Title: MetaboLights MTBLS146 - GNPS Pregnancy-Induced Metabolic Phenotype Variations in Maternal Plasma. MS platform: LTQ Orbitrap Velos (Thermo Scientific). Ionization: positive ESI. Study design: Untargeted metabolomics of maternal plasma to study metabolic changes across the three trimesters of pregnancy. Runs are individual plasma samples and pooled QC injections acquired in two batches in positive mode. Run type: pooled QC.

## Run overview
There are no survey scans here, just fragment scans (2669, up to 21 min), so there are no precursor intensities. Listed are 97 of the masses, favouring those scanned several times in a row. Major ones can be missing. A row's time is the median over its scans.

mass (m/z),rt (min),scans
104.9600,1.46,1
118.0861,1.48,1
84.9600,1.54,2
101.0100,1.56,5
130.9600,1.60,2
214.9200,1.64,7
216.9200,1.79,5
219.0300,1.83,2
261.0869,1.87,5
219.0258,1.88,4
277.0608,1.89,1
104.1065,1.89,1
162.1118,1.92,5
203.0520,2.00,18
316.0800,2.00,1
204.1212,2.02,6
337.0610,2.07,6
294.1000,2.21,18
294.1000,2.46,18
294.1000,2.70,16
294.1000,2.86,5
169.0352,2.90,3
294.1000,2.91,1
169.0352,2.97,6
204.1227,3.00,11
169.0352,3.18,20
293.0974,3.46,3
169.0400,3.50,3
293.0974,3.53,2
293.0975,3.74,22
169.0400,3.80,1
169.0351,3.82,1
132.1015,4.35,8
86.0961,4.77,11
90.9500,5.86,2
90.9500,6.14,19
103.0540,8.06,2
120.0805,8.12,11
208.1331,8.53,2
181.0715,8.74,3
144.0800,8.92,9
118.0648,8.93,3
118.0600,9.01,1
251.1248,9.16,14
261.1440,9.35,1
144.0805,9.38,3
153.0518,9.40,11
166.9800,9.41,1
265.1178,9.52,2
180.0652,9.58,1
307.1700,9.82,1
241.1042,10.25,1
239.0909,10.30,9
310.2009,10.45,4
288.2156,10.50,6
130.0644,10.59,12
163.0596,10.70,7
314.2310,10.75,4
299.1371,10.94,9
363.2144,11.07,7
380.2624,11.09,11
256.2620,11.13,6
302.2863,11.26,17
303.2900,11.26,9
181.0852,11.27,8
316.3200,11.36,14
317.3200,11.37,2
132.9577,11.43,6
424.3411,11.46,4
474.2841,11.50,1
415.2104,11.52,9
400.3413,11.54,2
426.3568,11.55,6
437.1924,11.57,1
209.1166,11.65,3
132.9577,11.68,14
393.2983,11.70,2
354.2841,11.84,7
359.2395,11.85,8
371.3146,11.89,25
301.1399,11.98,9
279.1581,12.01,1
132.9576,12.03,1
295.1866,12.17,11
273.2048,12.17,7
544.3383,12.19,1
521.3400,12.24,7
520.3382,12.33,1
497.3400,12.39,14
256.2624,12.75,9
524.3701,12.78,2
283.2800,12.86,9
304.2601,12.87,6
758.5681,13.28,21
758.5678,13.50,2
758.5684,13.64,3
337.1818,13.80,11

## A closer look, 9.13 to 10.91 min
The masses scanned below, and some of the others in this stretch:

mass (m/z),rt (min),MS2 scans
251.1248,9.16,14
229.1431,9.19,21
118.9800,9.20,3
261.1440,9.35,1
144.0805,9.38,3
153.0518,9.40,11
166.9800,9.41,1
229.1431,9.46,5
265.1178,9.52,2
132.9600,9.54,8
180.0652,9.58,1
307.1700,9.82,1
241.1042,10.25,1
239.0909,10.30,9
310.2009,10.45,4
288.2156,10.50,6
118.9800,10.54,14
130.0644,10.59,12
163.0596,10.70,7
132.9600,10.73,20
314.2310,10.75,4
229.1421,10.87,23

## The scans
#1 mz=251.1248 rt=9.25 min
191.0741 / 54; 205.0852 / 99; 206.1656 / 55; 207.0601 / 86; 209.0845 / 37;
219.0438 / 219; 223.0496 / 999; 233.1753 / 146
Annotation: Ion formula probably C12H20NaO4+. This ion alone may not settle the call. Some main peaks are unassigned, so the spectrum may be mixed.

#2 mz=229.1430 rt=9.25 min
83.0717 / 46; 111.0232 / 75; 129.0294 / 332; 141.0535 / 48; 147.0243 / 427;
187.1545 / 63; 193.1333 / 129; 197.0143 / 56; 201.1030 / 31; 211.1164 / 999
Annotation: Ion formula probably C12H21O4+. This scan alone may not settle the call. Some main peaks are unassigned, so the spectrum may be mixed.

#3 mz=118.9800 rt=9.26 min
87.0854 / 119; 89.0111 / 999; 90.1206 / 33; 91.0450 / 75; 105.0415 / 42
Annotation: Likely inorganic or metal-containing ion. This scan alone may not settle the call.

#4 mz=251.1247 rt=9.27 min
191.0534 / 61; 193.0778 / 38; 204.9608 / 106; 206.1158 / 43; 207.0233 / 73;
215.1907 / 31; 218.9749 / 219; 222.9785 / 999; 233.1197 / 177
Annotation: Ion formula C12H20NaO4+; adduct and structure open. This ion alone may not settle the call. Some main peaks are unassigned, so the spectrum may be mixed.

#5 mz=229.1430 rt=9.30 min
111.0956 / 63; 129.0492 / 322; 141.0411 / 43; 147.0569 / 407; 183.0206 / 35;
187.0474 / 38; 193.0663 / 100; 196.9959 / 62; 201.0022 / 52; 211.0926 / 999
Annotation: Ion formula C12H21O4+; adduct and structure open. This scan alone may not settle the call. Some main peaks are unassigned, so the spectrum may be mixed.

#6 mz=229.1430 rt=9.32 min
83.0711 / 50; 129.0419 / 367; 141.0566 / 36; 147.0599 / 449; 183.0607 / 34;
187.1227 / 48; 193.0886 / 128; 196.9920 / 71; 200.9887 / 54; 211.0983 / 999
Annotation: Ion formula C12H21O4+; adduct and structure open. This scan alone may not settle the call. Some main peaks are unassigned, so the spectrum may be mixed.

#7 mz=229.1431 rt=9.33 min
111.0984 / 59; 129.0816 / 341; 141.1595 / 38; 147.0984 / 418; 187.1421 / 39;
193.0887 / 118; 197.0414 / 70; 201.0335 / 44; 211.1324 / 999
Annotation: Mass differences fit H2O to 211.1324. Ion formula probably C12H21O4+. This scan alone may not settle the call.

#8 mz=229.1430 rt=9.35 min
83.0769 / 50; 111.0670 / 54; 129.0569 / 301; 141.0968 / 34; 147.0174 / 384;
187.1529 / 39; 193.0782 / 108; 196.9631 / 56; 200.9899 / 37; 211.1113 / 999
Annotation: Ion formula probably C12H21O4+. This scan alone may not settle the call. Some main peaks are unassigned, so the spectrum may be mixed.

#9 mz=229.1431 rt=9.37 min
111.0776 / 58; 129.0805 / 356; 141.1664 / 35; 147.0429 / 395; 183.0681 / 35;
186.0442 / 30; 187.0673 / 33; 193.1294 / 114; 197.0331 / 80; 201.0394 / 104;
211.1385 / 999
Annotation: Ion formula probably C12H21O4+. This scan alone may not settle the call. Some main peaks are unassigned, so the spectrum may be mixed.

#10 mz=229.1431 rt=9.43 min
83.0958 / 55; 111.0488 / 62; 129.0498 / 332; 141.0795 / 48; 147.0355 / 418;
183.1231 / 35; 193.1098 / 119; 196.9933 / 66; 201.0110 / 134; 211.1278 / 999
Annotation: Ion formula C12H21O4+; adduct and structure open. This scan alone may not settle the call. Some main peaks are unassigned, so the spectrum may be mixed.

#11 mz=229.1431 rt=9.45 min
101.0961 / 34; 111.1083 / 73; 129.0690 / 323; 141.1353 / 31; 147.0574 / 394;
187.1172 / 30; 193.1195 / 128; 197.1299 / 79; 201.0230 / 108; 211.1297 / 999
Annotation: Ion formula probably C12H21O4+. This scan alone may not settle the call.

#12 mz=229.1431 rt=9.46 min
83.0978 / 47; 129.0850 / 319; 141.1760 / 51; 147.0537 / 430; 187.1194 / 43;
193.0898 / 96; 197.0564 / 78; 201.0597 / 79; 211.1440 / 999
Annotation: Ion formula probably C12H21O4+. This scan alone may not settle the call. Some main peaks are unassigned, so the spectrum may be mixed.

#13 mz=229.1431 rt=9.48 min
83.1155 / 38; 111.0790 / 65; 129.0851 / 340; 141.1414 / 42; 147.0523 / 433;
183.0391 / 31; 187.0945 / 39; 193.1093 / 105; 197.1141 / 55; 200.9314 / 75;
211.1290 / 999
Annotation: Ion formula probably C12H21O4+. This scan alone may not settle the call.

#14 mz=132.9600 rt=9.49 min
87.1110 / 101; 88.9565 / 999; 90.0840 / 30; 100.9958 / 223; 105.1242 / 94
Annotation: Likely inorganic or metal-containing ion. This scan alone may not settle the call.

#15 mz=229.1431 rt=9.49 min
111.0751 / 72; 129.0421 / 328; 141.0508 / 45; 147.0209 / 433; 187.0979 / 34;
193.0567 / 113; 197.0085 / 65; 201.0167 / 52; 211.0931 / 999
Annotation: Ion formula probably C12H21O4+. This scan alone may not settle the call. Some main peaks are unassigned, so the spectrum may be mixed.

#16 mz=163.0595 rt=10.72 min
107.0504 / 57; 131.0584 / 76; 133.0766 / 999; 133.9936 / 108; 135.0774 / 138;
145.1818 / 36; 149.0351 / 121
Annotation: Ion formula probably C6H11O5+. This scan alone may not settle the call. Some main peaks are unassigned, so the spectrum may be mixed.

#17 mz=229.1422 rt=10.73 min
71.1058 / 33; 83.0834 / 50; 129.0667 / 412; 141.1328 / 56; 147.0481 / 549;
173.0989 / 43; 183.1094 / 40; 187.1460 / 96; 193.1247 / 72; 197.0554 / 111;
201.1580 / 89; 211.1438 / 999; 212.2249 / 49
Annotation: Ion formula probably C12H21O4+. This scan alone may not settle the call. Some main peaks are unassigned, so the spectrum may be mixed.

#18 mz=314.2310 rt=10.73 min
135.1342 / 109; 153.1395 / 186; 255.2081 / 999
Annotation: Ion formula probably C17H32NO4+. This scan alone may not settle the call. Some main peaks are unassigned, so the spectrum may be mixed.

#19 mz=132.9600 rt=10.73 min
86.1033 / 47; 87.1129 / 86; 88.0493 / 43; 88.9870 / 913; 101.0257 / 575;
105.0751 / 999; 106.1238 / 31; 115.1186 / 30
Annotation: Likely inorganic or metal-containing ion. This scan alone may not settle the call.

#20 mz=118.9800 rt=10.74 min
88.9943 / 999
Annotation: Likely inorganic or metal-containing ion. This scan alone may not settle the call.

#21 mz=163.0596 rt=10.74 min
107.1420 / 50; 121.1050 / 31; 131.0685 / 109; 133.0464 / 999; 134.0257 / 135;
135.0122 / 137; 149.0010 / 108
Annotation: Ion formula probably C6H11O5+. This scan alone may not settle the call.

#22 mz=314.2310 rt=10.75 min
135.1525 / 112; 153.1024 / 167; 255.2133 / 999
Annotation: Ion formula probably C17H32NO4+. This scan alone may not settle the call. Some main peaks are unassigned, so the spectrum may be mixed.

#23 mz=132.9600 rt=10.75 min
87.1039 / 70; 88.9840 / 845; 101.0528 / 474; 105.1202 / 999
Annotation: Likely inorganic or metal-containing ion. This scan alone may not settle the call.

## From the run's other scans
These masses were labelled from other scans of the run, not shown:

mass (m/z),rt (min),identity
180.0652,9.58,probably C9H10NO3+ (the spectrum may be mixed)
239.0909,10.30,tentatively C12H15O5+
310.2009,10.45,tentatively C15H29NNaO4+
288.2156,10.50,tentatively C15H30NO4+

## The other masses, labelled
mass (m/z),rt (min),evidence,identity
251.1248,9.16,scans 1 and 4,tentatively C12H20NaO4+ (the spectrum may be mixed)
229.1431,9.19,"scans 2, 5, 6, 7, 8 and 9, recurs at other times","tentatively C12H21O4+ (the spectrum may be mixed) (perhaps background, or a peak's tail)"
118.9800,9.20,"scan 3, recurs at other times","probably an inorganic or metal-containing ion (perhaps background, or a peak's tail)"
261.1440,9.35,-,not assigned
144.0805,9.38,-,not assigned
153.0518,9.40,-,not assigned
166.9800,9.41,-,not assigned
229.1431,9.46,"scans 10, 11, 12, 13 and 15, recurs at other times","probably C12H21O4+ (the spectrum may be mixed) (perhaps background, or a peak's tail)"
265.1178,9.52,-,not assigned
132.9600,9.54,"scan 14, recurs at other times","probably an inorganic or metal-containing ion (perhaps background, or a peak's tail)"
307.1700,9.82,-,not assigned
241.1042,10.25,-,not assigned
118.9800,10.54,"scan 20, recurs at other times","probably an inorganic or metal-containing ion (perhaps background, or a peak's tail)"
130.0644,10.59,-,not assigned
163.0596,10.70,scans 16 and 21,tentatively C6H11O5+ (the spectrum may be mixed)
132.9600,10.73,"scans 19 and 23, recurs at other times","probably an inorganic or metal-containing ion (perhaps background, or a peak's tail)"
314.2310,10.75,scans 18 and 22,tentatively C17H32NO4+ (the spectrum may be mixed)
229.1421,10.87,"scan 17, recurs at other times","tentatively C12H21O4+ (the spectrum may be mixed) (perhaps background, or a peak's tail)"